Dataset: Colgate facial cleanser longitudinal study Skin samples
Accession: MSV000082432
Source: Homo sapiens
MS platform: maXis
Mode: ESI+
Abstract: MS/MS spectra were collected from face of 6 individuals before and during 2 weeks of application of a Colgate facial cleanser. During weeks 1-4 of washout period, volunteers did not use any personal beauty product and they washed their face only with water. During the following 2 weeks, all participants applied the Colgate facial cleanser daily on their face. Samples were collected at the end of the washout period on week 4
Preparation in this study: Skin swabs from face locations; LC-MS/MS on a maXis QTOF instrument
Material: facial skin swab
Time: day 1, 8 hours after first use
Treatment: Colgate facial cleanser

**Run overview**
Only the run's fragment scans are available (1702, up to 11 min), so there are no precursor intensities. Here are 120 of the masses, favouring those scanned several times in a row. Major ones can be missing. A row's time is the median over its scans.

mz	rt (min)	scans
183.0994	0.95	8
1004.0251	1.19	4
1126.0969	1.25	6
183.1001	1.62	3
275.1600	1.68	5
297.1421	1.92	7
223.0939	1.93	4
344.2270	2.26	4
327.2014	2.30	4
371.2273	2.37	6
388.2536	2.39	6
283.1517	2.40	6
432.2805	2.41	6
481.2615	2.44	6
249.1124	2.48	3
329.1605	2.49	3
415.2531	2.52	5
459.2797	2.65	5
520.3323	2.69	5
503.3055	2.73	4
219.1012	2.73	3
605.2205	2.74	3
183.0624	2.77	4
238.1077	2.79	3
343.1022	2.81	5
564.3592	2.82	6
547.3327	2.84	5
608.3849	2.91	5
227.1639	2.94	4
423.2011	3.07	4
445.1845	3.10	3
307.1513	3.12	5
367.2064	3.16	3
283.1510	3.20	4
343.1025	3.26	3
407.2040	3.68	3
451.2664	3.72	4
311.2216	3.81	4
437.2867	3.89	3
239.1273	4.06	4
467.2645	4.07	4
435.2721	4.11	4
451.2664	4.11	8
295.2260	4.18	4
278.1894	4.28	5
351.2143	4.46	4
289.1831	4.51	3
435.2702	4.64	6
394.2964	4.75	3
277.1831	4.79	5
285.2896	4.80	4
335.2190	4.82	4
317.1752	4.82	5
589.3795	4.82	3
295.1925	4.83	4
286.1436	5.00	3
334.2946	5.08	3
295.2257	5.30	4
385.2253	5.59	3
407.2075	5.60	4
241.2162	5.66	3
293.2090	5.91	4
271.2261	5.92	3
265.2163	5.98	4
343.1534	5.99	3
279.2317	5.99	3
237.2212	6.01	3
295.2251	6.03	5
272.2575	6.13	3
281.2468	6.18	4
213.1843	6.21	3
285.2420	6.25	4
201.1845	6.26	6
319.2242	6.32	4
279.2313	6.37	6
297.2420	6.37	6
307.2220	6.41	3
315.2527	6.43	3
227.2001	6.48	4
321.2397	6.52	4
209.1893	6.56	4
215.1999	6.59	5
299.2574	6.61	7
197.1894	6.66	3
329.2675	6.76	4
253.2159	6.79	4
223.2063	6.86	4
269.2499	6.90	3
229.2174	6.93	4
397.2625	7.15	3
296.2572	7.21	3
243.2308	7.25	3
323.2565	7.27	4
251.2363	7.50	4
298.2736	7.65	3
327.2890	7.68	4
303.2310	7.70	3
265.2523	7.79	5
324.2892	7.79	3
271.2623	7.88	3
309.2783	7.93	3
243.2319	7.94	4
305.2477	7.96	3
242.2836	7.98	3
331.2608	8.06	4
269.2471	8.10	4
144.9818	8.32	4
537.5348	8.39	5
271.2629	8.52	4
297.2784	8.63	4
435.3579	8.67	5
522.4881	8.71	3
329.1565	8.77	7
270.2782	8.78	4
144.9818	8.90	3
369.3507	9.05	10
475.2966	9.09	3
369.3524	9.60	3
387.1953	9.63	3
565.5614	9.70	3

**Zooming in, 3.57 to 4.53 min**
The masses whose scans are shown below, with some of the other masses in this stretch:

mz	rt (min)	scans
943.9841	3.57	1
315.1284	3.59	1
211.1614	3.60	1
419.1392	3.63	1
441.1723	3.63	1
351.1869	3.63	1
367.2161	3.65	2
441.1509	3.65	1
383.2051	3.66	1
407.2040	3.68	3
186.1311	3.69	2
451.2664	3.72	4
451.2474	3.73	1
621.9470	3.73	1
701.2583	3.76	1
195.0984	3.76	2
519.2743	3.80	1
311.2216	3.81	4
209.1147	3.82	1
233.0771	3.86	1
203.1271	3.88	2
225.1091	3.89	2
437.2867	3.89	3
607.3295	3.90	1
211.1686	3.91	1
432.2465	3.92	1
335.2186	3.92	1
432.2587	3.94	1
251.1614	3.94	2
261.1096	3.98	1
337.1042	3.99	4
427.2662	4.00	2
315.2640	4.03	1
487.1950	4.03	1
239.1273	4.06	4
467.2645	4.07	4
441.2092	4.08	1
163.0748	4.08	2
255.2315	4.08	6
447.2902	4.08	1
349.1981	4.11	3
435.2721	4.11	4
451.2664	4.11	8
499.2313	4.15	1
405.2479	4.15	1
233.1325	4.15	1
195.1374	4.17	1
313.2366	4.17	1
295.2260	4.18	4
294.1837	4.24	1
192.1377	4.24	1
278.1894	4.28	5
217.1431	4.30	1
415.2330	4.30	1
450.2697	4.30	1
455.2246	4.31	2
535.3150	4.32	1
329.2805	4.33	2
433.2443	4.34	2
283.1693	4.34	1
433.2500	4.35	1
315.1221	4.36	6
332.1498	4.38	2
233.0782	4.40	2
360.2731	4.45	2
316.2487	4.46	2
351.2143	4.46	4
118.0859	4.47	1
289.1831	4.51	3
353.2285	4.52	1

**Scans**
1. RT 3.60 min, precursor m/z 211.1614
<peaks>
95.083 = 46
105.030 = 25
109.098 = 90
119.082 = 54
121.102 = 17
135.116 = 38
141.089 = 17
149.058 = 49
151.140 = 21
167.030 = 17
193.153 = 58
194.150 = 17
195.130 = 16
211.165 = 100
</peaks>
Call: Losses from the precursor: C2H4O2 to 151.140. Formula: undetermined. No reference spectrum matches.

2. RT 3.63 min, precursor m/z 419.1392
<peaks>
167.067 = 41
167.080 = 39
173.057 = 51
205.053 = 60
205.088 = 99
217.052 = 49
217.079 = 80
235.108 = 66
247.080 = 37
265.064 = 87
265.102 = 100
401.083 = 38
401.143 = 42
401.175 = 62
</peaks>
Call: Ranked ion formulas (unconfirmed): C21H21F2N2O5+ 0.86. Top candidate: [M+H]+ of C21H20F2N2O5. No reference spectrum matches.

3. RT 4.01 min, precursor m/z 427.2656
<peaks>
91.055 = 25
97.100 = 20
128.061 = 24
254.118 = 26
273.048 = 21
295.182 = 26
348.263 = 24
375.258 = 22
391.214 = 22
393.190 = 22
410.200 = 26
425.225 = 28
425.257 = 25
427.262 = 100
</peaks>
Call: Low-mass fragments fit 91.055 C7H7+. Often a marker: 91.055 (benzyl or tropylium); isomers are possible. Formula: undetermined. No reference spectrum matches.

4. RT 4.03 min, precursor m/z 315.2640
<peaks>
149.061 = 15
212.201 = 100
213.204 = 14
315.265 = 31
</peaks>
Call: Tentatively 2-[3-(decanoylamino)propyl-dimethylazaniumyl]acetate, CCCCCCCCCC(=O)NCCC[N+](C)(C)CC(=O)[O-] (C17H34N2O3, [M+H]+). Confidence 0.53.
Structure candidates for C17H34N2O3 [M+H]+, most likely first:
2-[3-(decanoylamino)propyl-dimethylazaniumyl]acetate, CCCCCCCCCC(=O)NCCC[N+](C)(C)CC(=O)[O-] 53%
other 47%

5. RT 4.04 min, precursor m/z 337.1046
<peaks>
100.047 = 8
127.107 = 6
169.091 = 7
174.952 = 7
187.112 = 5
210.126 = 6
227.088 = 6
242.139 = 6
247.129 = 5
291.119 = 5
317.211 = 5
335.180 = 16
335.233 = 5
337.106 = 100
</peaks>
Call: Ion formula probably C18H18NaO5+. Another ion of the same compound would help confirm this.

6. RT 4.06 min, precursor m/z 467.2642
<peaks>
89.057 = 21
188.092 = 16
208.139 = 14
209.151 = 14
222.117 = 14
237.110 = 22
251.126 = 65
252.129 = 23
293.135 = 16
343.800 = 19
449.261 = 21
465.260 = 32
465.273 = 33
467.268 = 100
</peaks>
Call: Formula: undetermined. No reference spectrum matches.

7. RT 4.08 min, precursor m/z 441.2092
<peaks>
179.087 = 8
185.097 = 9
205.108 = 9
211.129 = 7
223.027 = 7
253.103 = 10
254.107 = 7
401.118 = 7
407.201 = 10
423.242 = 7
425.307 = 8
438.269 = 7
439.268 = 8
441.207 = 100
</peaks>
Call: Ion formula probably C20H34NaO9+. Another ion of the same compound would help confirm this.

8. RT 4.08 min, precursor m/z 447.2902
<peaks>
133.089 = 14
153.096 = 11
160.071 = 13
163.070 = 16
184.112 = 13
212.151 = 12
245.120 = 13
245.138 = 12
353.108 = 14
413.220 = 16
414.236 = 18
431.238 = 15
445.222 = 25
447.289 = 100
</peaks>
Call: Ion formula probably C21H44NaO8+. Another ion of the same compound would help confirm this.

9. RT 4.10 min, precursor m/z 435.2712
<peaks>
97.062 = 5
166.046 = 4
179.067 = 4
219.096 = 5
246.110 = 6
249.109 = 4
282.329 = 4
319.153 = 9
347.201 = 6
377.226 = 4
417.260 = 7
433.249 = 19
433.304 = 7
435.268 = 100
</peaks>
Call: Losses from the precursor: H2O to 417.260. Formula: undetermined. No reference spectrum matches.

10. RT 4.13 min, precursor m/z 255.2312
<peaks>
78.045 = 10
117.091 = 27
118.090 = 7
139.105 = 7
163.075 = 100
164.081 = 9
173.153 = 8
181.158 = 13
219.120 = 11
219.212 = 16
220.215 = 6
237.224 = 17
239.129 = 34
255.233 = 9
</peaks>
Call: Ion formula probably C16H31O2+. Some main peaks are unassigned, so the spectrum may be mixed.

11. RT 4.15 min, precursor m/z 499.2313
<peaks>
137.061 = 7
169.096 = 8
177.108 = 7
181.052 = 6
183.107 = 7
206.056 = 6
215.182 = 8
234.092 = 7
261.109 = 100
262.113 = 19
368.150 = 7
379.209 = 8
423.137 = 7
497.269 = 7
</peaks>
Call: Ion formula probably C26H36NaO8+. This scan alone may not settle the call. Confidence 0.83.

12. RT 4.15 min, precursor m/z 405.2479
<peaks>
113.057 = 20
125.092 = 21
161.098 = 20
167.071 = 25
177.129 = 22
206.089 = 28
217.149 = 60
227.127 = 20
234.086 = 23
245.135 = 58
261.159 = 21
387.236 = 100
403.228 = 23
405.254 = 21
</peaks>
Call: Losses from the precursor: H2O to 387.236. Composition C20H37O8+; not identified further. This scan alone may not settle the call. Some main peaks are unassigned, so the spectrum may be mixed.

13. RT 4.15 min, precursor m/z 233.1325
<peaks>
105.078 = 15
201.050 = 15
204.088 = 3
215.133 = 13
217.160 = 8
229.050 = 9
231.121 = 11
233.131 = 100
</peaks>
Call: Composition C18H17+; not identified further. This scan alone may not settle the call.

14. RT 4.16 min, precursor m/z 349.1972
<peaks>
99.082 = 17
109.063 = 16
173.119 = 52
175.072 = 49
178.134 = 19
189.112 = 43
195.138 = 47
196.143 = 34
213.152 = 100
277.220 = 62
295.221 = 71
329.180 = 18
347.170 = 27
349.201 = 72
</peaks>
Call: Ion formula probably C20H29O5+. This scan alone may not settle the call. Some main peaks are unassigned, so the spectrum may be mixed.

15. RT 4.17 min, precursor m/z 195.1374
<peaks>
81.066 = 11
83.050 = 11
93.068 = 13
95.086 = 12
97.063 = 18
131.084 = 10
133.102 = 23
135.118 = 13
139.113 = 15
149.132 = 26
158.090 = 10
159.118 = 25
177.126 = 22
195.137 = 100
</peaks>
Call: Losses from the precursor: H2O to 177.126, CH2O2 to 149.132. Composition C12H19O2+; not identified further. This scan alone may not settle the call.

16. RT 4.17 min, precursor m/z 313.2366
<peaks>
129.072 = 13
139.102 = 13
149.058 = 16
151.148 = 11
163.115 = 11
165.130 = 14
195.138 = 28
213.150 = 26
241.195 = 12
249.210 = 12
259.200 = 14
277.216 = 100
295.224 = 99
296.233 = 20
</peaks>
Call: Losses from the precursor: 2 H2O to 277.216. C18H33O4+; most likely C18H32O4 as [M+H]+. No structure assigned. Confidence 0.81.

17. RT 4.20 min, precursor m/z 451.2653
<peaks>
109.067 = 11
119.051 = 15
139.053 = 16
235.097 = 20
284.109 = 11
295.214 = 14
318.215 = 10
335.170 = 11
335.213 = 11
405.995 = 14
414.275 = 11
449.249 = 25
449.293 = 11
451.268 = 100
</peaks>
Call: Ion formula probably C23H40NaO7+. The call may need more than this one scan.

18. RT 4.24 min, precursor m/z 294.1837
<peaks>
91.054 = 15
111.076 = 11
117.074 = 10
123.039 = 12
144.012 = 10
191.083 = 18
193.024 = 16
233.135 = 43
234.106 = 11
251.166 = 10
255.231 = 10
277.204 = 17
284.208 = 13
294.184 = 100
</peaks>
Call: Ion formula probably C20H24NO+. Some main peaks are unassigned, so the spectrum may be mixed.

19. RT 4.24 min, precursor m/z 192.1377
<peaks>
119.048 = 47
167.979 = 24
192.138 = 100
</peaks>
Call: Composition C12H18NO+; not identified further. This scan alone may not settle the call. Confidence 0.96.

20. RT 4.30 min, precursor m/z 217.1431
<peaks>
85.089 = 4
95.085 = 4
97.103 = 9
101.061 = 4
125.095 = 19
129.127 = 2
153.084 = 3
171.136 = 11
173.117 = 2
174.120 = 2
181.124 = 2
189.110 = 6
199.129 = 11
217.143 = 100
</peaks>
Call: Composition C11H21O4+; not identified further. This scan alone may not settle the call.

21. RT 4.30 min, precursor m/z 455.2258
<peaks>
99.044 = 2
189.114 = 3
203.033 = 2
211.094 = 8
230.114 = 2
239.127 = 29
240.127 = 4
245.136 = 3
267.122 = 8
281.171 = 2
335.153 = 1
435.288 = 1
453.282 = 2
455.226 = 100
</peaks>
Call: Ion formula probably C21H36NaO9+.

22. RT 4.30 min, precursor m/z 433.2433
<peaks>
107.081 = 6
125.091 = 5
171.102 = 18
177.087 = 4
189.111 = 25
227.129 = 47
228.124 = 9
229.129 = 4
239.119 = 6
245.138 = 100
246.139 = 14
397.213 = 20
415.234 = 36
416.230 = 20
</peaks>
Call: Losses from the precursor: H2O to 415.234. Ion formula probably C21H37O9+.

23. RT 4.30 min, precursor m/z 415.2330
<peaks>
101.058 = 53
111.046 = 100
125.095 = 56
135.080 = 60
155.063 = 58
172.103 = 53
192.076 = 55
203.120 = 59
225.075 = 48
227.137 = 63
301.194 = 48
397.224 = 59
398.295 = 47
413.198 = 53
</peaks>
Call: Losses from the precursor: H2O to 397.224. Formula: undetermined. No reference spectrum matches.

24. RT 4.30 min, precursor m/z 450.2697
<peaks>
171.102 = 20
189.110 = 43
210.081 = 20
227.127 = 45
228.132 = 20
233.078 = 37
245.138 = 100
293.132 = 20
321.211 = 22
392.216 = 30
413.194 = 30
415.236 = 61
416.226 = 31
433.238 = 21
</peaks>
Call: Composition C21H40NO9+; not identified further. This scan alone may not settle the call.

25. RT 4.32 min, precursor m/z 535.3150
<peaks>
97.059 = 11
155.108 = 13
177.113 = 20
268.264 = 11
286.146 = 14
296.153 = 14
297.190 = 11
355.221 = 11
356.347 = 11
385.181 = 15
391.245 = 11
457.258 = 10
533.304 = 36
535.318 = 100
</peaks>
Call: Low-mass fragments fit 155.108 C9H15O2+. Formula: undetermined. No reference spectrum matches.

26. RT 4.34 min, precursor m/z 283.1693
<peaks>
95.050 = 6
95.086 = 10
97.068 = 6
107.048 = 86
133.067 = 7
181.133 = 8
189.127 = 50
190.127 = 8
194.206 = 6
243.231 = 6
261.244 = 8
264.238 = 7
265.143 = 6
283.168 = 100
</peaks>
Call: C19H23O2+; most likely C19H22O2 as [M+H]+. No structure assigned. Confidence 0.82.
Structure candidates for C19H22O2 [M+H]+, most likely first:
4-[1-(4-hydroxyphenyl)-3-methylcyclohexyl]phenol, CC1CCCC(c2ccc(O)cc2)(c2ccc(O)cc2)C1 10%
4-[1-(4-hydroxyphenyl)-4-methylcyclohexyl]phenol, CC1CCC(c2ccc(O)cc2)(c2ccc(O)cc2)CC1 6%
other 84%

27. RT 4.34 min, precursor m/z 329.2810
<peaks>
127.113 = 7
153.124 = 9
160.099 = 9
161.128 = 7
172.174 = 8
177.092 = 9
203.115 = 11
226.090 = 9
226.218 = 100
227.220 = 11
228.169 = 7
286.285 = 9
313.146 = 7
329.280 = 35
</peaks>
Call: C18H37N2O3+; most likely C18H36N2O3 as [M+H]+. No structure assigned. This scan alone may not settle the call. Confidence 0.75.

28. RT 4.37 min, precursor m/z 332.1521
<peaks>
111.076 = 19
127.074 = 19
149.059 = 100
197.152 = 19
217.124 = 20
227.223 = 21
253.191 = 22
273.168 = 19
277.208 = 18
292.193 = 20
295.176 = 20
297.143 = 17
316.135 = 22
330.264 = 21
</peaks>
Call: Ranked ion formulas (unconfirmed): C15H26NO5S+ 0.15. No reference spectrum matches.

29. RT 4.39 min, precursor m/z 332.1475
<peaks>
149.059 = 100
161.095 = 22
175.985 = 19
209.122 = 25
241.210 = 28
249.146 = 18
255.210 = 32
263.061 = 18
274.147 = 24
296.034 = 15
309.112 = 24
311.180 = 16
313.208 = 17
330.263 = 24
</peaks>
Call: Ion formula probably C18H22NO5+. This scan alone may not settle the call.

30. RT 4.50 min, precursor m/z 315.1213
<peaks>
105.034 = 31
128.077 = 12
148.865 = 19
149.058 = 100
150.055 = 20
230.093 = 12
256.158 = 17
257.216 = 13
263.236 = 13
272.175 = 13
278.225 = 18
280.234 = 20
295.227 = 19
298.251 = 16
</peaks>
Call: Likely Diethylene glycol dibenzoate, O=C(OCCOCCOC(=O)c1ccccc1)c1ccccc1 (C18H18O5, [M+H]+). Some main peaks are unassigned, so the spectrum may be mixed.

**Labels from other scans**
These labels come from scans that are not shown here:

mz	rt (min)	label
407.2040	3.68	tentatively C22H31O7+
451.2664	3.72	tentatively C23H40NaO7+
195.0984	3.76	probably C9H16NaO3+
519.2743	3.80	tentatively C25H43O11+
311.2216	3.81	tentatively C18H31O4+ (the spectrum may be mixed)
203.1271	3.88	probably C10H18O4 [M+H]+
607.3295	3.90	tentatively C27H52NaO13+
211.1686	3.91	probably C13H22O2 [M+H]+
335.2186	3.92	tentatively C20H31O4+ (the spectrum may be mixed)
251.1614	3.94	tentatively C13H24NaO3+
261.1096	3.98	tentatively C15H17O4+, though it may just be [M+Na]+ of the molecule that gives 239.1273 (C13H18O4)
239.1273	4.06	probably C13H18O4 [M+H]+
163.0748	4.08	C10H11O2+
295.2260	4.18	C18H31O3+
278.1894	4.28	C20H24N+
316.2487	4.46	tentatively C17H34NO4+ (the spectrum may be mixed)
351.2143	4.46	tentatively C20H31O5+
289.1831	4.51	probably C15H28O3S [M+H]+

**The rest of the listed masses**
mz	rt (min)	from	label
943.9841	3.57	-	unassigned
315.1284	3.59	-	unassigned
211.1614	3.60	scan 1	unassigned
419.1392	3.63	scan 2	unassigned
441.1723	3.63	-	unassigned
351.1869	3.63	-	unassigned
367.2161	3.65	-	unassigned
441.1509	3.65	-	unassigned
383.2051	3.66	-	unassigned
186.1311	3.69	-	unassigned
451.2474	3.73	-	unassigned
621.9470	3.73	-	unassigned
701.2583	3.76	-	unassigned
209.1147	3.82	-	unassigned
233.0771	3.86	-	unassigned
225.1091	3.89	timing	probably [M+Na]+ of the molecule that gives 203.1271 (C10H18O4)
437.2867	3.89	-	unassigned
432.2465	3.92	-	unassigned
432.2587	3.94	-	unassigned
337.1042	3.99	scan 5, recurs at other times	tentatively C18H18NaO5+ (perhaps background, or a peak's tail)
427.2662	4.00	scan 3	unassigned
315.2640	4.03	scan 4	tentatively 2-[3-(decanoylamino)propyl-dimethylazaniumyl]acetate, C17H34N2O3 [M+H]+, usually a lab contaminant
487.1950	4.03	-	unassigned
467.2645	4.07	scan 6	unassigned
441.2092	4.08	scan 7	tentatively C20H34NaO9+
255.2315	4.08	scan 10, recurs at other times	tentatively C16H31O2+ (the spectrum may be mixed) (perhaps background, or a peak's tail)
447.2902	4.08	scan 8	tentatively C21H44NaO8+
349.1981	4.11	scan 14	tentatively C20H29O5+ (the spectrum may be mixed)
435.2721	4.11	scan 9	unassigned
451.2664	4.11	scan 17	tentatively C23H40NaO7+
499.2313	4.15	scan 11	tentatively C26H36NaO8+
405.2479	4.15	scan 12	probably C20H37O8+ (the spectrum may be mixed)
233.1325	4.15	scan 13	probably C18H17+
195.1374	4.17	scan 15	probably C12H19O2+
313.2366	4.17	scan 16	probably C18H32O4 [M+H]+
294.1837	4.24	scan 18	tentatively C20H24NO+ (the spectrum may be mixed)
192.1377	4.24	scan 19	probably C12H18NO+
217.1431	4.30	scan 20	probably C11H21O4+
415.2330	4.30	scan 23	unassigned
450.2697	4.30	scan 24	probably C21H40NO9+
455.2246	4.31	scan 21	tentatively C21H36NaO9+
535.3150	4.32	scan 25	unassigned
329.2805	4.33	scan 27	probably C18H36N2O3 [M+H]+
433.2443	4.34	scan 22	tentatively C21H37O9+
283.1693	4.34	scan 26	probably C19H22O2 [M+H]+
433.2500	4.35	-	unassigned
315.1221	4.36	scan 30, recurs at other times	likely Diethylene glycol dibenzoate, C18H18O5 [M+H]+ (the spectrum may be mixed), usually a lab contaminant (perhaps background, or a peak's tail)
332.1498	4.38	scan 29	tentatively C18H22NO5+
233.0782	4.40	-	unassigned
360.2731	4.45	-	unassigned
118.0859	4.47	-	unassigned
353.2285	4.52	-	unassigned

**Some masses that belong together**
- At 3.88 min, 2 masses probably come from one molecule, C10H18O4: 203.1271 [M+H]+ and 225.1091 [M+Na]+.